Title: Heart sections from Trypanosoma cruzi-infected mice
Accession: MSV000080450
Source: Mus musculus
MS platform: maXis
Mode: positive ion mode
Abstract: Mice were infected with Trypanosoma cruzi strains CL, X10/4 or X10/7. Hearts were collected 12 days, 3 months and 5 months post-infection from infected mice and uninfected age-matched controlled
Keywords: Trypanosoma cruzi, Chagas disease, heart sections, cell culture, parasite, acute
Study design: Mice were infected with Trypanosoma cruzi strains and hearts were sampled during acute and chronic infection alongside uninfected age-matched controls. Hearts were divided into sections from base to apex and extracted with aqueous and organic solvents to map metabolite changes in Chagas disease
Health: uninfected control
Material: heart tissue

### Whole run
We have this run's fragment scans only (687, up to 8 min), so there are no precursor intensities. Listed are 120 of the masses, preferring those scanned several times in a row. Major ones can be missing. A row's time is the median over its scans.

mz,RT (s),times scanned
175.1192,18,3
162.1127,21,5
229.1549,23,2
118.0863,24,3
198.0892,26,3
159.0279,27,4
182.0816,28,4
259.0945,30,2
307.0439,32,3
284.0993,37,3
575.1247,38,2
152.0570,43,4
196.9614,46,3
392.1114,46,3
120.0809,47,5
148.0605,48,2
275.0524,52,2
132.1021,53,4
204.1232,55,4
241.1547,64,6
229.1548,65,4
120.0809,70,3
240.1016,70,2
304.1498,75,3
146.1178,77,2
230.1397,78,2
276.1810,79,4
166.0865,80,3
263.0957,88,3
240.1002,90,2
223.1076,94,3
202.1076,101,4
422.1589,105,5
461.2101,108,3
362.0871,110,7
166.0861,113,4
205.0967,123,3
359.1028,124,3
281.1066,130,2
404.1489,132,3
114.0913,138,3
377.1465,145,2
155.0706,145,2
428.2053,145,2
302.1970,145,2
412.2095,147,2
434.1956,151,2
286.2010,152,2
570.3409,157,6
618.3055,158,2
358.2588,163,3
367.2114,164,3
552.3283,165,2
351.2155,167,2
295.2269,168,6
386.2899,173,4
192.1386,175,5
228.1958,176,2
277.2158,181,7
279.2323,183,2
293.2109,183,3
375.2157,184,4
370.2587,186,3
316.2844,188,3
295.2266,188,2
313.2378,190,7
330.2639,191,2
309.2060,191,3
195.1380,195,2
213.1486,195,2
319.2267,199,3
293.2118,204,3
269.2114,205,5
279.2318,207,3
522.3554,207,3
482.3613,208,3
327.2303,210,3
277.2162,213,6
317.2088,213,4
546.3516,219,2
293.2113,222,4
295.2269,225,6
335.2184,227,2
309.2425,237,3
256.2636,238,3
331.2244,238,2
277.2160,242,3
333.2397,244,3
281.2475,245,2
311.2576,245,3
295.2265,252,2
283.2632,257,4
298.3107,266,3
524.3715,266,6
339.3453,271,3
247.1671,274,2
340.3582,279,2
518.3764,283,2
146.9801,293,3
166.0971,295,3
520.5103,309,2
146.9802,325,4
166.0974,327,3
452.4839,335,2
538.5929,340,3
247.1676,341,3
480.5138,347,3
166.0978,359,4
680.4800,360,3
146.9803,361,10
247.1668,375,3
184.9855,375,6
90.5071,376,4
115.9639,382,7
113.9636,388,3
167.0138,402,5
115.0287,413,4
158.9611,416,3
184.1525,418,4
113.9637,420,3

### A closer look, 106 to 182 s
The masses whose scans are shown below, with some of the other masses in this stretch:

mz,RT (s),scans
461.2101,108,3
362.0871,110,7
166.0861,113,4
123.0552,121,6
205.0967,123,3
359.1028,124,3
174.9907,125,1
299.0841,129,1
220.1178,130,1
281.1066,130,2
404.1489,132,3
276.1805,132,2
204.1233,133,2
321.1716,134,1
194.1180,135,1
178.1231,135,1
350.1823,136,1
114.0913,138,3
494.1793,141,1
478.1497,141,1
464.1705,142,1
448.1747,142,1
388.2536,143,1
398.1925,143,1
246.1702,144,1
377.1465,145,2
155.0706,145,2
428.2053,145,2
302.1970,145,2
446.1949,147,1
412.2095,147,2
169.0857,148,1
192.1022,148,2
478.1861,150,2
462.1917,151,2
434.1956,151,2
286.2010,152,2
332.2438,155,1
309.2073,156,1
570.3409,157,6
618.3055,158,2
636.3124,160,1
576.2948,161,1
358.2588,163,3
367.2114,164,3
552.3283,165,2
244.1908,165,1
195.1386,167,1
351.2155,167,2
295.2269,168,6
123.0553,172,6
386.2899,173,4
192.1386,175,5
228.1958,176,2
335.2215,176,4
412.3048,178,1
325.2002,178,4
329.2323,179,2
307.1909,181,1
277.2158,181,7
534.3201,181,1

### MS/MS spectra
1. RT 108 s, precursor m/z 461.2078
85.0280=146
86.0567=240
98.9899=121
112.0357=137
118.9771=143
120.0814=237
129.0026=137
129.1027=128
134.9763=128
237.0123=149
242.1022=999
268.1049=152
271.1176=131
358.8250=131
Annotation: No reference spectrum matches. No confident formula. Small ions: 129.1027 C6H13N2O+, 120.0814 C8H10N+, 85.0280 C4H5O2+.

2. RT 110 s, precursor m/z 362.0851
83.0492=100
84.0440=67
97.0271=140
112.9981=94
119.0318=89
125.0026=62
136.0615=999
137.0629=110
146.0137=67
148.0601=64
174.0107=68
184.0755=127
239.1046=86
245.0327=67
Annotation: Fragment formulas: 245.0327 C8H10N2O5P+, 112.9981 C3HN2O3+, 84.0440 C4H6NO+, 83.0492 C5H7O+. Best ion formula, uncertain: C11H17N5O7P+. Confidence 0.58.
Chance of each structure for C11H16N5O7P [M+H]+: COP(=O)(O)OCC1OC(n2cnc3c(N)ncnc32)C(O)C1O (32%) | 2'-O-methyladenosine 5'-monophosphate, COC1C(O)C(COP(=O)(O)O)OC1n1cnc2c(N)ncnc21 (7%) | Nc1ncnc2c1ncn2C1OC(COCP(=O)(O)O)C(O)C1O (3%) | not listed (58%)

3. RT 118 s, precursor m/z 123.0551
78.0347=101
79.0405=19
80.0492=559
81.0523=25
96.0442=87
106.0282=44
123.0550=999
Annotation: Assigned product ions: 106.0282 C6H4NO+, 96.0442 C5H6NO+, 80.0492 C5H6N+, 78.0347 C5H4N+. Best structure, with high confidence: Nicotinamide, NC(=O)c1cccnc1 (C6H6N2O, [M+H]+). Confidence 0.91. Class: Pyridines and derivatives.
Chance of each structure for C6H6N2O [M+H]+: Nicotinamide, NC(=O)c1cccnc1 (91%) | not listed (9%)

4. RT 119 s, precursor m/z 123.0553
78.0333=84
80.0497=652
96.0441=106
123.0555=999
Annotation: Fragments: 96.0441 C5H6NO+, 80.0497 C5H6N+, 78.0333 C5H4N+. Best structure, with high confidence: Nicotinamide, NC(=O)c1cccnc1 (C6H6N2O, [M+H]+). Confidence 0.90. Class: Pyridines and derivatives.
Chance of each structure for C6H6N2O [M+H]+: Nicotinamide, NC(=O)c1cccnc1 (90%) | not listed (10%)

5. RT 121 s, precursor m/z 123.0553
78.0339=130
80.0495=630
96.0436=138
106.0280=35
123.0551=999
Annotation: Fragments: 96.0436 C5H6NO+, 80.0495 C5H6N+. Best structure, with high confidence: Nicotinamide, NC(=O)c1cccnc1 (C6H6N2O, [M+H]+). Confidence 0.91. Class: Pyridines and derivatives.
Chance of each structure for C6H6N2O [M+H]+: Nicotinamide, NC(=O)c1cccnc1 (91%) | not listed (9%)

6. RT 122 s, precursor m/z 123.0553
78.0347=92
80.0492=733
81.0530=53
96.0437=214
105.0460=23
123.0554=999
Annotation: Peaks explained: 96.0437 C5H6NO+, 80.0492 C5H6N+, 78.0347 C5H4N+. Best structure, with high confidence: Nicotinamide, NC(=O)c1cccnc1 (C6H6N2O, [M+H]+). Confidence 0.91.
Chance of each structure for C6H6N2O [M+H]+: Nicotinamide, NC(=O)c1cccnc1 (91%) | not listed (9%)

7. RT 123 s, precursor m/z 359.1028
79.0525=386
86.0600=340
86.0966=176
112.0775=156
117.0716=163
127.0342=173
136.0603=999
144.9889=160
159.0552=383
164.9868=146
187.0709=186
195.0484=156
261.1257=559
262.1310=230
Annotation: Fragments: 261.1257 C11H21N2O3S+, 159.0552 C9H7N2O+, 136.0603 C4H10NO4+. C11H24N2O7PS+; most likely C11H23N2O7PS as [M+H]+. No structure assigned. Confidence 0.88.
Chance of each structure for C11H23N2O7PS [M+H]+: Phosphopantetheine, CC(C)(COP(=O)(O)O)C(O)C(=O)NCCC(=O)NCCS (46%) | not listed (54%)

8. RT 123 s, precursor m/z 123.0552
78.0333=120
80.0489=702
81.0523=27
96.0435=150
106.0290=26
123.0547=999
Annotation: Best structure, with high confidence: Nicotinamide, NC(=O)c1cccnc1 (C6H6N2O, [M+H]+). Confidence 0.91. Class: Pyridines and derivatives.
Chance of each structure for C6H6N2O [M+H]+: Nicotinamide, NC(=O)c1cccnc1 (91%) | not listed (9%)

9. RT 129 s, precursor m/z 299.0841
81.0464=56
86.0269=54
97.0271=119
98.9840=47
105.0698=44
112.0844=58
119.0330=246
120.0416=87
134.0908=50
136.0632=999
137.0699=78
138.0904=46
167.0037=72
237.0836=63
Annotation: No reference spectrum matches. Candidate ion formulas, none certain: C10H16N2NaO7+ 0.16.

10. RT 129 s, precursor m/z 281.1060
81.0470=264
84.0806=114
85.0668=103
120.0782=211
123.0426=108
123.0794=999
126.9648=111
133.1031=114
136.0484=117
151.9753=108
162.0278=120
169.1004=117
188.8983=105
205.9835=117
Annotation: Best ion formula, uncertain: C12H17N4O2S+.

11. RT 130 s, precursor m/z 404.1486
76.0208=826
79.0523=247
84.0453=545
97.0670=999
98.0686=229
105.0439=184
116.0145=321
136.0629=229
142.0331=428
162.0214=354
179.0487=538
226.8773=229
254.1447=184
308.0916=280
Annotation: Fragments: 308.0916 C10H18N3O6S+, 162.0214 C5H8NO3S+, 142.0331 C6H8NOS+, 105.0439 C6H5N2+, 84.0453 C4H6NO+, 76.0208 C2H6NS+. Best ion formula, uncertain: C16H26N3O7S+. Confidence 0.59.
Chance of each structure for C16H25N3O7S [M+H]+: NC(CCC(=O)NC(CSC1CCCC(=O)C1)C(=O)NCC(=O)O)C(=O)O (30%) | not listed (70%)

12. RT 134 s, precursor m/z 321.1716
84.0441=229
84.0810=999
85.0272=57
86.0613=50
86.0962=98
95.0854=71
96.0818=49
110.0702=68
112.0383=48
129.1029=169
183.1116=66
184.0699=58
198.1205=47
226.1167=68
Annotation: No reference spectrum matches. No confident formula. Small ions: 129.1029 C6H13N2O+, 95.0854 C7H11+, 86.0962 C5H12N+, 84.0810 C5H10N+, 84.0441 C4H6NO+.

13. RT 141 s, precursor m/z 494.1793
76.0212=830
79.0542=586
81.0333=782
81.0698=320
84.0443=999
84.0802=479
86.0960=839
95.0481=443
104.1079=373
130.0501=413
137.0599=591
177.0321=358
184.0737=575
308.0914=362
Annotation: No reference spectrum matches. Candidate ion formulas, none certain: C19H32N3O10S+ 0.25. Small ions: 130.0501 C5H8NO3+, 86.0960 C5H12N+, 84.0802 C5H10N+, 84.0443 C4H6NO+, 79.0542 C6H7+.

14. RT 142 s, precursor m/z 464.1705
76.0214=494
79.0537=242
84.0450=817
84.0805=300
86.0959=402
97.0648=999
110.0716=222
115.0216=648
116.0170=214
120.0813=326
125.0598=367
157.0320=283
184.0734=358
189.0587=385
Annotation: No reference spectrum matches. Candidate ion formulas, none certain: C18H30N3O9S+ 0.10. Small ions: 120.0813 C8H10N+, 86.0959 C5H12N+, 84.0805 C5H10N+, 84.0450 C4H6NO+, 79.0537 C6H7+.

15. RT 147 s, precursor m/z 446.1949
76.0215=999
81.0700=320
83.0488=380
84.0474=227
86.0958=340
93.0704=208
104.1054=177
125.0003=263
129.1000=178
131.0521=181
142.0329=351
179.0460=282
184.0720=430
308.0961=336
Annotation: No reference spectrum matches. No confident formula. Small ions: 93.0704 C7H9+, 86.0958 C5H12N+, 81.0700 C6H9+.

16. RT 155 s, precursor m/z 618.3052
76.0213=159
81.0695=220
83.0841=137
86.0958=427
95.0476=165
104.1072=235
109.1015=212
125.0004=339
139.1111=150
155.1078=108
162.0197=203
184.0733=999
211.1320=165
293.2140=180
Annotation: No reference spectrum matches. No confident formula. Small ions: 109.1015 C8H13+, 104.1072 C5H14NO+, 86.0958 C5H12N+, 81.0695 C6H9+.

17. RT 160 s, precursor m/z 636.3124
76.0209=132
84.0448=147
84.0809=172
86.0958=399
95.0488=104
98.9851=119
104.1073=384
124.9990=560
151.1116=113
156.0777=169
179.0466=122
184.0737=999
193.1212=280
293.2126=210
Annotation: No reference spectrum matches. No confident formula. Small ions: 104.1073 C5H14NO+, 86.0958 C5H12N+, 84.0809 C5H10N+, 84.0448 C4H6NO+.

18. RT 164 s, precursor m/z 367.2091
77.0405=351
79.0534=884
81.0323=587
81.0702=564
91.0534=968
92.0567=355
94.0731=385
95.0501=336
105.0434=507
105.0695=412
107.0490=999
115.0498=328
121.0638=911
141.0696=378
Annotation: C20H31O6+; most likely C20H30O6 as [M+H]+. No structure assigned. A better scan would help confirm this. Confidence 0.78.

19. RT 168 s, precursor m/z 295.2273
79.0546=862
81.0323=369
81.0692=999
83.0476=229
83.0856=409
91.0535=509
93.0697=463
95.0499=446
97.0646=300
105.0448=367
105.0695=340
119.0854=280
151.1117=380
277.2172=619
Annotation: Ion formula C18H31O3+; adduct and structure open. A better scan would help confirm this. Confidence 0.93.

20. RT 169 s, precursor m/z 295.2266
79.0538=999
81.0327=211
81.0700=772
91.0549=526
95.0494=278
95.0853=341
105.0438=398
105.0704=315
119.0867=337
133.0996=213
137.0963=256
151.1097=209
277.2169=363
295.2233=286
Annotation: Ion formula C18H31O3+; adduct and structure open. A better scan would help confirm this. Confidence 0.97.

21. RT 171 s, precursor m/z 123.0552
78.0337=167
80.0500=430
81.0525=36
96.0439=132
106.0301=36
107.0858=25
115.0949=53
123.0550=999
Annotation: Likely Nicotinamide, NC(=O)c1cccnc1 (C6H6N2O, [M+H]+). Confidence 0.90. Class: Pyridines and derivatives.
Chance of each structure for C6H6N2O [M+H]+: Nicotinamide, NC(=O)c1cccnc1 (90%) | not listed (10%)

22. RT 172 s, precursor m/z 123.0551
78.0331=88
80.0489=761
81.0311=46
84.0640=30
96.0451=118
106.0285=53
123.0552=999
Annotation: Fragments: 106.0285 C6H4NO+, 96.0451 C5H6NO+, 80.0489 C5H6N+, 78.0331 C5H4N+. Likely Nicotinamide, NC(=O)c1cccnc1 (C6H6N2O, [M+H]+). Confidence 0.89. Class: Pyridines and derivatives.
Chance of each structure for C6H6N2O [M+H]+: Nicotinamide, NC(=O)c1cccnc1 (89%) | not listed (11%)

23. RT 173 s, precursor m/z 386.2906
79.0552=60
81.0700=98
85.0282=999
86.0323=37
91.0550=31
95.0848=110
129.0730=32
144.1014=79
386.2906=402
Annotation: Fragments: 95.0848 C7H11+, 85.0282 C4H5O2+, 81.0700 C6H9+. Fragments are those of a acylcarnitine. Mass fits CAR 14:1;O, C21H39NO5, as [M+H]+.

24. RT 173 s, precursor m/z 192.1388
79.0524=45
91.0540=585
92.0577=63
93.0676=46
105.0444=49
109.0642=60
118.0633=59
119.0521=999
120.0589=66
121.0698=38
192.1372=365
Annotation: Ion formula C12H18NO+; adduct and structure open. A better scan would help confirm this. Some main peaks are unassigned, so the spectrum may be mixed.

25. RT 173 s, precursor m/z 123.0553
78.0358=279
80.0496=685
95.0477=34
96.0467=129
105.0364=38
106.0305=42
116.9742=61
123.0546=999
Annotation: Likely Nicotinamide, NC(=O)c1cccnc1 (C6H6N2O, [M+H]+). A better scan would help confirm this. Confidence 0.82.
Chance of each structure for C6H6N2O [M+H]+: Nicotinamide, NC(=O)c1cccnc1 (82%) | not listed (18%)

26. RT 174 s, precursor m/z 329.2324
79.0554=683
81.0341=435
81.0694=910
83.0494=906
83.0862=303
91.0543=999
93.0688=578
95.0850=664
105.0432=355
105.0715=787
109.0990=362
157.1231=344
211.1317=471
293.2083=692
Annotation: Ion formula C18H33O5+; adduct and structure open. A better scan would help confirm this. Confidence 0.94.

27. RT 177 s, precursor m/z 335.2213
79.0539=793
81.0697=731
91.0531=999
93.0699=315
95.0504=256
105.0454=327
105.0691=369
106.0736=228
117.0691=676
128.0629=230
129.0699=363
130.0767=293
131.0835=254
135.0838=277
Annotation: Assigned product ions: 91.0531 C7H7+, 81.0697 C6H9+, 79.0539 C6H7+. Ion formula C20H31O4+; adduct and structure open. Confidence 1.00.

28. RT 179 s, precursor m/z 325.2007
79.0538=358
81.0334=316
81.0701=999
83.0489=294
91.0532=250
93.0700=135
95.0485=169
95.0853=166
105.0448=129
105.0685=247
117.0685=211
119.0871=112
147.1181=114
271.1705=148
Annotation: Assigned product ions: 95.0485 C6H7O+, 91.0532 C7H7+, 83.0489 C5H7O+, 81.0701 C6H9+, 81.0334 C5H5O+, 79.0538 C6H7+. Ion formula C18H29O5+; adduct and structure open. Confidence 0.93.

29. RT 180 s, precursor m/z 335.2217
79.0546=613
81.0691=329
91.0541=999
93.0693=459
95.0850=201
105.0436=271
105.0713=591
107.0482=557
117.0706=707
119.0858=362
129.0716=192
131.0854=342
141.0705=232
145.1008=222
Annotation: Fragment formulas: 117.0706 C9H9+, 107.0482 C7H7O+, 91.0541 C7H7+, 79.0546 C6H7+. Ion formula C20H31O4+; adduct and structure open. Confidence 1.00.

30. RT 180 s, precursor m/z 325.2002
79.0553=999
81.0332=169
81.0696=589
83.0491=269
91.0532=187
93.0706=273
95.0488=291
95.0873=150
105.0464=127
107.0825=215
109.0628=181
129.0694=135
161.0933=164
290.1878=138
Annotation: Assigned ions: 95.0488 C6H7O+, 81.0696 C6H9+, 79.0553 C6H7+. Ion formula C18H29O5+; adduct and structure open. Confidence 0.94.

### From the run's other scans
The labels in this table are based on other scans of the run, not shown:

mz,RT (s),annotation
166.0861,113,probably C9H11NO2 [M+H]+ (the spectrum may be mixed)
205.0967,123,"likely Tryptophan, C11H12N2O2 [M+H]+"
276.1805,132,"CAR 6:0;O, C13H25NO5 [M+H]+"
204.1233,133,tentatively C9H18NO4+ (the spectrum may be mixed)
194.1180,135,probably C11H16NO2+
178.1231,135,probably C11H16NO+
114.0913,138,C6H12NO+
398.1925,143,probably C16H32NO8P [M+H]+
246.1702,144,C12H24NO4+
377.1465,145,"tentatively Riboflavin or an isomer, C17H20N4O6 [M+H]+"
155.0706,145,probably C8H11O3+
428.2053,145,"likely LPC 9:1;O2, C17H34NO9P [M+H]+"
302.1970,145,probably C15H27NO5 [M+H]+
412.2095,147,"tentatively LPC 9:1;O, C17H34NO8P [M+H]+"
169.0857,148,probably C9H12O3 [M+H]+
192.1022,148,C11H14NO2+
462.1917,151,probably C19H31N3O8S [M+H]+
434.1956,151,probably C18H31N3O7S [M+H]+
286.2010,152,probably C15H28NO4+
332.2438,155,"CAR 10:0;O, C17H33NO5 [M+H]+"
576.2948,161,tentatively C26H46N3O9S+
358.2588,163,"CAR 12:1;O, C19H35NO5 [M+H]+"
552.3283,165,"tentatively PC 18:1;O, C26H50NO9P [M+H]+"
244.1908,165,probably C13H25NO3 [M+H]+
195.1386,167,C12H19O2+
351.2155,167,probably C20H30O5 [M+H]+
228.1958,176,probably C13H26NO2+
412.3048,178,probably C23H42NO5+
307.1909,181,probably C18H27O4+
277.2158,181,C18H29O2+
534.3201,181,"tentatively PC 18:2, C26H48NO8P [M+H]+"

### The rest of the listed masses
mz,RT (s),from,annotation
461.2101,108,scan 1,unknown
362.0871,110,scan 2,tentatively C11H17N5O7P+
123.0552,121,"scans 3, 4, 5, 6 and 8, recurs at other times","Nicotinamide, C6H6N2O [M+H]+ (perhaps background, or a peak's tail)"
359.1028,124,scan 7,probably C11H23N2O7PS [M+H]+
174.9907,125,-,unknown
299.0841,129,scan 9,unknown
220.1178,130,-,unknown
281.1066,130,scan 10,tentatively C12H17N4O2S+
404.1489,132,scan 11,tentatively C16H26N3O7S+
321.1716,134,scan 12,unknown
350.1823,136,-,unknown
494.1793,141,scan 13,unknown
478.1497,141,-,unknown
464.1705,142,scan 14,unknown
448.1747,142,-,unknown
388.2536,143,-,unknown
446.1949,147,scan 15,unknown
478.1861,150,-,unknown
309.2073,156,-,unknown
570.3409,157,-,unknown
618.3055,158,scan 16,unknown
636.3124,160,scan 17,unknown
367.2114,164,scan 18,probably C20H30O6 [M+H]+
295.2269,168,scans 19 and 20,probably C18H31O3+
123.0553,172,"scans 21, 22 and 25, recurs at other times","likely Nicotinamide, C6H6N2O [M+H]+ (perhaps background, or a peak's tail)"
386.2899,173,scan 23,"CAR 14:1;O, C21H39NO5 [M+H]+"
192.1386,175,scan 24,probably C12H18NO+ (the spectrum may be mixed)
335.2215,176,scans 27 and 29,C20H31O4+
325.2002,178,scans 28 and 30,C18H29O5+
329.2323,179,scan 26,probably C18H33O5+